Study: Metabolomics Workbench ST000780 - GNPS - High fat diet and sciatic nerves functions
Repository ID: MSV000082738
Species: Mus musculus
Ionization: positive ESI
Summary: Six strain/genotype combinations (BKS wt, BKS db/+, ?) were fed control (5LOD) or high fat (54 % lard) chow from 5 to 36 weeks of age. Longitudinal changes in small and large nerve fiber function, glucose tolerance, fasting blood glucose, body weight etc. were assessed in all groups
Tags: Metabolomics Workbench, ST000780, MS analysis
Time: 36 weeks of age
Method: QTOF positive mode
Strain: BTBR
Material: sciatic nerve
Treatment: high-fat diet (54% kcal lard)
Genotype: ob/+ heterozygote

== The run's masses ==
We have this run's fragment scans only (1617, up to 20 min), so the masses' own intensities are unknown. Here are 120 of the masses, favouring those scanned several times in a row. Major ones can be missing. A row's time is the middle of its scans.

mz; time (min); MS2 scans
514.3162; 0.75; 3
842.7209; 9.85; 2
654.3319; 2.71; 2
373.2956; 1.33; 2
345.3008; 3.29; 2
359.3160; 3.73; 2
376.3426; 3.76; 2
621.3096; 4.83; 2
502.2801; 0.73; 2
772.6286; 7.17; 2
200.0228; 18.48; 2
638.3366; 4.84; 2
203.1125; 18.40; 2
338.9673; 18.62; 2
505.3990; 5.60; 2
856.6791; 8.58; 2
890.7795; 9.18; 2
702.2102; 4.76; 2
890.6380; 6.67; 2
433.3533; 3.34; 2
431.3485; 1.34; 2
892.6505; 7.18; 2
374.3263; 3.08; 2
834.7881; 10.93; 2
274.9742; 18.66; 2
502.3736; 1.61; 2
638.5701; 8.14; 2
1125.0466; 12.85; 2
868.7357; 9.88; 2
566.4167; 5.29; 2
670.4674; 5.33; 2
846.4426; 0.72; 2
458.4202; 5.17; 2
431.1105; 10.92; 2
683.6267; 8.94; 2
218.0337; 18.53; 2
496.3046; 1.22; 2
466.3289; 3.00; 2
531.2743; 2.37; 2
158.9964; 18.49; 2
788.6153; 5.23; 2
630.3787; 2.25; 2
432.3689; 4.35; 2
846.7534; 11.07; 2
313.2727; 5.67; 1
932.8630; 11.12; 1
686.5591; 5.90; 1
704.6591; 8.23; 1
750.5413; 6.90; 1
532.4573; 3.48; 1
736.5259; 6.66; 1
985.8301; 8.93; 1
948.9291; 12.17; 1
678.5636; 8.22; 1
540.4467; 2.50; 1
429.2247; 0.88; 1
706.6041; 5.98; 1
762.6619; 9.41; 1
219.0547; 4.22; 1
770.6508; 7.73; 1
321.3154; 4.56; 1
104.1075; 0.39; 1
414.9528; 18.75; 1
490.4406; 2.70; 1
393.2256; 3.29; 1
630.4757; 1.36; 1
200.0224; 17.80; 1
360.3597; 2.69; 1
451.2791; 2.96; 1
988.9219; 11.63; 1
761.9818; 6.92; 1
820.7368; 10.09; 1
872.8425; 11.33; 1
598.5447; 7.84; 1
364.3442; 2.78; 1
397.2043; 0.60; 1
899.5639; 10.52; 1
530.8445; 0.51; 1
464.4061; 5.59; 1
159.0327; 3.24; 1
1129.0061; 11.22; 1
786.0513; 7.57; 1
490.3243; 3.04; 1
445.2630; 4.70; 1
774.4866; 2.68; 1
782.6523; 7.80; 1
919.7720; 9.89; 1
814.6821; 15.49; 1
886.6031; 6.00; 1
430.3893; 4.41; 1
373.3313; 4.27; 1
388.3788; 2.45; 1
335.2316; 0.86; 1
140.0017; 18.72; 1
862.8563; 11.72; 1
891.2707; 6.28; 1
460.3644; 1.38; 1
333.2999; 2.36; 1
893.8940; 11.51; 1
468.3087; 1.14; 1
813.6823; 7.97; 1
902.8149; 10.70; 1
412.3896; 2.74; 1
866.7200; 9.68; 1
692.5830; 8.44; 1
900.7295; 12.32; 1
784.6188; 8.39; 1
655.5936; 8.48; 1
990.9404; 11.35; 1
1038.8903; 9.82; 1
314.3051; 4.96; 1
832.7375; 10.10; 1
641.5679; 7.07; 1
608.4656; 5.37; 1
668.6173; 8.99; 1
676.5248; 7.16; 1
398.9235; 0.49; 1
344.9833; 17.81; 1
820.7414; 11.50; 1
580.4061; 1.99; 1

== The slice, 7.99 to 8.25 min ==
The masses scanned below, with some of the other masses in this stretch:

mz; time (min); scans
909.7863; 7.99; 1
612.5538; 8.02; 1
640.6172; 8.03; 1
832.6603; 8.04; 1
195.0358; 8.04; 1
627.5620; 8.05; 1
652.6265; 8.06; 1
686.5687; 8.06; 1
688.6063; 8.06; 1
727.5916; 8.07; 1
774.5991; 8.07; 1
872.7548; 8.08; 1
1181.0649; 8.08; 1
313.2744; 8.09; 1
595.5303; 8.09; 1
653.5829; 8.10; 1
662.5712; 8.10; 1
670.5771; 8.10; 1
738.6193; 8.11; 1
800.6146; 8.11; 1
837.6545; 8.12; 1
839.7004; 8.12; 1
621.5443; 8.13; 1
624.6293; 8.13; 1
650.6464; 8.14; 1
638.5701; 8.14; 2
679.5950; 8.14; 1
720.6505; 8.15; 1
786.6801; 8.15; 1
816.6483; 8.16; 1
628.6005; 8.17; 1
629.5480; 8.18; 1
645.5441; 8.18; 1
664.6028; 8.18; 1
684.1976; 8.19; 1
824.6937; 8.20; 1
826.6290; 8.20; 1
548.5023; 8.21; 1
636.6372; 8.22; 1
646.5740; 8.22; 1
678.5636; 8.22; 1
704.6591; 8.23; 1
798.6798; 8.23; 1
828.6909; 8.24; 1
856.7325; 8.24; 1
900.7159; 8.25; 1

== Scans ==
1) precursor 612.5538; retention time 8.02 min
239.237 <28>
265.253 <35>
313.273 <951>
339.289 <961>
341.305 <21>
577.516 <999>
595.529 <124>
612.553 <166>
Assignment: The fragments point to diacylglycerol: DG 16:0_18:1, C37H70O5, [M+NH4]+.
Peak assignments:
  313.273 C19H37O3+
  339.289 C21H39O3+
  577.516 C37H69O4+
  595.529 C37H71O5+
  612.553 precursor

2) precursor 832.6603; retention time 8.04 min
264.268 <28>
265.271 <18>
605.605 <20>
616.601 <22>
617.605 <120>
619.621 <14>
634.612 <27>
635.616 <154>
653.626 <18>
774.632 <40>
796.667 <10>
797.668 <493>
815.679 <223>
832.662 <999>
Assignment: Ion formula probably C48H91NNaO8+.

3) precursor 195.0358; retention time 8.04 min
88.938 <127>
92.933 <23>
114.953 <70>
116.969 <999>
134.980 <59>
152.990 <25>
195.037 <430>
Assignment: Likely inorganic or metal-containing ion.

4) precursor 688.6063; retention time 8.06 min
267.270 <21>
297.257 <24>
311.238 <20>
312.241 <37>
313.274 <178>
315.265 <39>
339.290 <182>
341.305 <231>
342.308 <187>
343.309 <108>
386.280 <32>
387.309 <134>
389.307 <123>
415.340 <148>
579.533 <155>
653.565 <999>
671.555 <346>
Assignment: Ion formula probably C40H82NO7+. This scan alone may not settle the call.

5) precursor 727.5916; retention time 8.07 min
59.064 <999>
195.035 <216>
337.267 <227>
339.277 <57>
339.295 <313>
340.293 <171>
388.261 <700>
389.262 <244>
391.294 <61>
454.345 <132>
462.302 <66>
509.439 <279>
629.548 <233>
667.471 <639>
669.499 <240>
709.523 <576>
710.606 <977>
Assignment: Ion formula probably C45H79N2O5+. Another ion of the same compound would help confirm this.

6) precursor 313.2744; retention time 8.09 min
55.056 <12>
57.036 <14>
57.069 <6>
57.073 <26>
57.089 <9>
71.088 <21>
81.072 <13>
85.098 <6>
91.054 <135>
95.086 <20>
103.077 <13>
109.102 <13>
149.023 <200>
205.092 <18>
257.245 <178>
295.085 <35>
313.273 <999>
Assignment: Composition C19H37O3+; not identified further. Possibly formed in the source.

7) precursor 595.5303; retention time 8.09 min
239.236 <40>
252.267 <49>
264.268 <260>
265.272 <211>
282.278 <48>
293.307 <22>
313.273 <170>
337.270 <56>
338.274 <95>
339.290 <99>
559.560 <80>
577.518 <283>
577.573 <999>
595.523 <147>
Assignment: Elutes with scan 1, and the two masses fit one molecule, C37H70O5, as [M+NH4]+ there and [M+H]+ here. So this ion is probably C37H71O5+.

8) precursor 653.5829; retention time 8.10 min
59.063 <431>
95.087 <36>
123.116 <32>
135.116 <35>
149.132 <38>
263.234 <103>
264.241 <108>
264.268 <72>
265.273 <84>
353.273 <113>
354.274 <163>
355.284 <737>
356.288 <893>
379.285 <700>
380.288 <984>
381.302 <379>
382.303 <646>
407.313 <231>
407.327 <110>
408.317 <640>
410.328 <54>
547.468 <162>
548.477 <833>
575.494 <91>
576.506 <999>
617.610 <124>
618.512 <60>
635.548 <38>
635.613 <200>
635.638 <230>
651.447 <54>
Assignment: Composition C39H77N2O5+; not identified further. Another ion of the same compound would help confirm this.

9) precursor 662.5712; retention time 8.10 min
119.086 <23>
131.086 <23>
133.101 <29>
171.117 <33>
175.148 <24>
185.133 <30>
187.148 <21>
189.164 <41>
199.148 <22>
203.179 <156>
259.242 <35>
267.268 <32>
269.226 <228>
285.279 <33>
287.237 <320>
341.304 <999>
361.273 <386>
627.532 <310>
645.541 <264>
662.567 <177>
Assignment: diacylglycerol; DG 18:0_20:4; C41H72O5; [M+NH4]+.
Peak assignments:
  189.164 C14H21+
  203.179 C15H23+
  269.226 C20H29+
  287.237 C20H31O+
  341.304 C21H41O3+
  361.273 C23H37O3+
  627.532 C41H71O4+
  662.567 precursor

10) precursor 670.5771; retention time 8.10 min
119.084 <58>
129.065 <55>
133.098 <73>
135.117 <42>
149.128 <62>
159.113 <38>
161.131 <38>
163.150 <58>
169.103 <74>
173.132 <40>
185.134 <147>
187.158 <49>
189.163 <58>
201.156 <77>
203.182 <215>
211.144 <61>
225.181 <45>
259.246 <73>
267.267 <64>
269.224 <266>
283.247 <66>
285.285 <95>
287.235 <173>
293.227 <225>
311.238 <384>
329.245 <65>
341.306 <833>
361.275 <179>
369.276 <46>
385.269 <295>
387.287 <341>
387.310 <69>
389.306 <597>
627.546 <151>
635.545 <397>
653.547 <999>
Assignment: Precursor loses H2O + NH3 to 635.545. Fragments with one fitting formula: 149.128 C6H17N2O2+. No formula scored well. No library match.

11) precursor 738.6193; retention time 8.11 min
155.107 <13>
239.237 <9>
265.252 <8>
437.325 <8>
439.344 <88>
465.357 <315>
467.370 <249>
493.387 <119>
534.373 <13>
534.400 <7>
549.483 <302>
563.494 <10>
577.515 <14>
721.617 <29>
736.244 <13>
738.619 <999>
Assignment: Formula candidates: C42H85NNaO7+ 0.11. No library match.

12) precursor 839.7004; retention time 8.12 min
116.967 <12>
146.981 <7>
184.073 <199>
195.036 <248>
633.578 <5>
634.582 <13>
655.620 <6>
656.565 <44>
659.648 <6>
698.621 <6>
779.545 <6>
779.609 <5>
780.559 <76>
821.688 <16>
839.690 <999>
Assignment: [M+H]+ of SM 44:3;O2, C49H95N2O6P.
Peak assignments:
  184.073 C5H15NO4P+
  821.688 C49H94N2O5P+

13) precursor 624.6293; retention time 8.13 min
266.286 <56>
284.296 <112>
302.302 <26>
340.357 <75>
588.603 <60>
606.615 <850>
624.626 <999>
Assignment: Composition C40H82NO3+; not identified further. This scan alone may not settle the call.

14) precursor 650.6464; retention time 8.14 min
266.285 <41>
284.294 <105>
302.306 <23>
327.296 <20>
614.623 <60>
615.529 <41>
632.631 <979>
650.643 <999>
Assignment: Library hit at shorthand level: Cer 42:1;O2 | C42H83NO3 | [M+H]+. Sum composition; the individual chains are not resolved. (ceramide).
Peak assignments:
  266.285 C18H36N+
  284.294 C18H38NO+
  302.306 C18H40NO2+
  614.623 C42H80NO+
  632.631 C42H82NO2+
  650.643 precursor

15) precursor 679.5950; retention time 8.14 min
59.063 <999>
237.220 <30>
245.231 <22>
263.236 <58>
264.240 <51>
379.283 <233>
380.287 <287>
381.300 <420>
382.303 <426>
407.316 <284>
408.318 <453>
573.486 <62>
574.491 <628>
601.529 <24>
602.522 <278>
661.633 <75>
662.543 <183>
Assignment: Ion formula probably C41H79N2O5+. Another ion of the same compound would help confirm this.

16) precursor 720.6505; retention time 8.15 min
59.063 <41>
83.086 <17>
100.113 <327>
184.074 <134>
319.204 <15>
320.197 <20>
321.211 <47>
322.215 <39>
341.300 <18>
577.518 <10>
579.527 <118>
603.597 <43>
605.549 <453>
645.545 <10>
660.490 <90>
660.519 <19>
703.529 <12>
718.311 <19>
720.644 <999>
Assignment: Fragments with one fitting formula: 100.113 C6H14N+. Formula candidates: C45H86NO5+ 0.38. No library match.

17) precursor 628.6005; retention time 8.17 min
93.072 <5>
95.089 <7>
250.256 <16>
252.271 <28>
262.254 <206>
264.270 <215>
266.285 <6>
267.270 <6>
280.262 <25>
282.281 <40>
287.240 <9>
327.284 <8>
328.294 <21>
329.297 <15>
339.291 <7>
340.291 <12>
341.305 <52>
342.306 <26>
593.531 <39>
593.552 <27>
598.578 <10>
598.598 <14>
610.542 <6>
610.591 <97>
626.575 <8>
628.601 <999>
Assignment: Composition C42H78NO2+; not identified further.
Peak assignments:
  262.254 C18H32N+
  264.270 C18H34N+
  280.262 C18H34NO+
  282.281 C18H36NO+
  598.598 C41H76NO+
  610.591 C42H76NO+
  628.601 precursor

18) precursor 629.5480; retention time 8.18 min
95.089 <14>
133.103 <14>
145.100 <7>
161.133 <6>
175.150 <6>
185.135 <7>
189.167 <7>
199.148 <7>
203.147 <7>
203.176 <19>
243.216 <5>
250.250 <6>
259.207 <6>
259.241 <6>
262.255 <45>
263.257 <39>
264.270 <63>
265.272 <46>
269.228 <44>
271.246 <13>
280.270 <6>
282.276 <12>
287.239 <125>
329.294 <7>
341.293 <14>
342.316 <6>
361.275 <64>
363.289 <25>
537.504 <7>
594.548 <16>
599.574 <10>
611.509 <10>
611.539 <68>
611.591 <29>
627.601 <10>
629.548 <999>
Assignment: Composition C41H73O4+; not identified further. This scan alone may not settle the call.
Peak assignments:
  161.133 C12H17+
  199.148 C15H19+
  259.207 C18H27O+
  269.228 C20H29+
  287.239 C20H31O+
  361.275 C23H37O3+
  363.289 C23H39O3+
  537.504 C38H65O+
  611.539 C41H71O3+
  629.548 precursor

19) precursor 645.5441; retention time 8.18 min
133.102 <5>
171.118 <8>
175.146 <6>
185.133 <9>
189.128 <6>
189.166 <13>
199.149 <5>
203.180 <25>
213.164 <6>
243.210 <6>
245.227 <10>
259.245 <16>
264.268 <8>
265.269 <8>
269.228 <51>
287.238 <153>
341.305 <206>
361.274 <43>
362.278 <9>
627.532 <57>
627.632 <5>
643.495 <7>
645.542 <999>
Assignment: Elutes with scan 9, and together they fit one molecule, C41H72O5, as [M+NH4]+ there and [M+H]+ here. The ion is then C41H73O5+.
Peak assignments:
  185.133 C14H17+
  189.166 C14H21+
  203.180 C15H23+
  245.227 C18H29+
  269.228 C20H29+
  287.238 C20H31O+
  341.305 C21H41O3+
  361.274 C23H37O3+
  627.532 C41H71O4+
  645.542 precursor

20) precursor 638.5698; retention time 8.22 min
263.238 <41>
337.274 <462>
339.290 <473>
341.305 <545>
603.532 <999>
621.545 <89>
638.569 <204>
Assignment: Fragments are those of a diacylglycerol. Mass fits DG 36:2, C39H72O5, as [M+NH4]+.
Peak assignments:
  263.238 C18H31O+
  337.274 C21H37O3+
  339.290 C21H39O3+
  341.305 C21H41O3+
  603.532 C39H71O4+
  621.545 C39H73O5+
  638.569 precursor

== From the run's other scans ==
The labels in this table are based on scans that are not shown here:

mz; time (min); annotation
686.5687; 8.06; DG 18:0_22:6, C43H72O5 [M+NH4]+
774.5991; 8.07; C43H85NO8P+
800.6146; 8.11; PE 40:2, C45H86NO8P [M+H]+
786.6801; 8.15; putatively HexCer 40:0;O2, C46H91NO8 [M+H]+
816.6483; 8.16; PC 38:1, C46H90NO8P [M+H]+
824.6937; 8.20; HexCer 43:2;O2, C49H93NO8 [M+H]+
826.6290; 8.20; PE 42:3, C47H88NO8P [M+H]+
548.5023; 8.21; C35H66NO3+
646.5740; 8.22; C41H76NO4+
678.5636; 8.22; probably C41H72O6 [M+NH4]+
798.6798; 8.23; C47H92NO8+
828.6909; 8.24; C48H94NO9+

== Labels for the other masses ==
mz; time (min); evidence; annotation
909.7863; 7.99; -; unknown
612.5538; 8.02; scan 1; DG 16:0_18:1, C37H70O5 [M+NH4]+
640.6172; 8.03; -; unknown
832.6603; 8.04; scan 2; tentatively C48H91NNaO8+
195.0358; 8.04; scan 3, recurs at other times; probably an inorganic or metal-containing ion (perhaps background, or a peak's tail)
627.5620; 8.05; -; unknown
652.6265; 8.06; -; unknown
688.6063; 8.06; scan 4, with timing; tentatively C40H82NO7+, though it may just be [M+K]+ of the molecule that gives 650.6464 (putatively Cer 42:1;O2)
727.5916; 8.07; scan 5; tentatively C45H79N2O5+
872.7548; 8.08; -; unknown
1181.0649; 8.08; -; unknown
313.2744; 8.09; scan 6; probably C19H37O3+
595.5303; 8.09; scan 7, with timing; probably [M+H]+ of the molecule that gives 612.5538 (DG 16:0_18:1)
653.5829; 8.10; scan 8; probably C39H77N2O5+
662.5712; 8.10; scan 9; DG 18:0_20:4, C41H72O5 [M+NH4]+
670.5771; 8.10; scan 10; unknown
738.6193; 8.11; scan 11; unknown
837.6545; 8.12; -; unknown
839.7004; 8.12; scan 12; SM 44:3;O2, C49H95N2O6P [M+H]+
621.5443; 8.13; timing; probably [M+H]+ of the molecule that gives 638.5701 (DG 36:2)
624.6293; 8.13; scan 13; probably C40H82NO3+
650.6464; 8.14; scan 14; putatively Cer 42:1;O2, C42H83NO3 [M+H]+
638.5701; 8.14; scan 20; DG 36:2, C39H72O5 [M+NH4]+
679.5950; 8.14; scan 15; tentatively C41H79N2O5+
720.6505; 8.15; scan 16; unknown
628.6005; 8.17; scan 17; C42H78NO2+
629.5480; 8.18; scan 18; probably C41H73O4+
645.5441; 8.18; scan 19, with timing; probably [M+H]+ of the molecule that gives 662.5712 (DG 18:0_20:4)
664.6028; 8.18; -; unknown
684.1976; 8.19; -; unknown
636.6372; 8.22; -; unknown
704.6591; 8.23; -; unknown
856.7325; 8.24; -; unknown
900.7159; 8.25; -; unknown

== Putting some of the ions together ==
- At 8.02 min, 2 masses probably come from one molecule, DG 16:0_18:1 (C37H70O5): 612.5538 [M+NH4]+ and 595.5303 [M+H]+.
- At 8.10 min, 2 masses probably come from one molecule, DG 18:0_20:4 (C41H72O5): 662.5712 [M+NH4]+ and 645.5441 [M+H]+.
- At 8.14 min, 2 masses probably come from one molecule, DG 36:2 (C39H72O5): 638.5701 [M+NH4]+ and 621.5443 [M+H]+.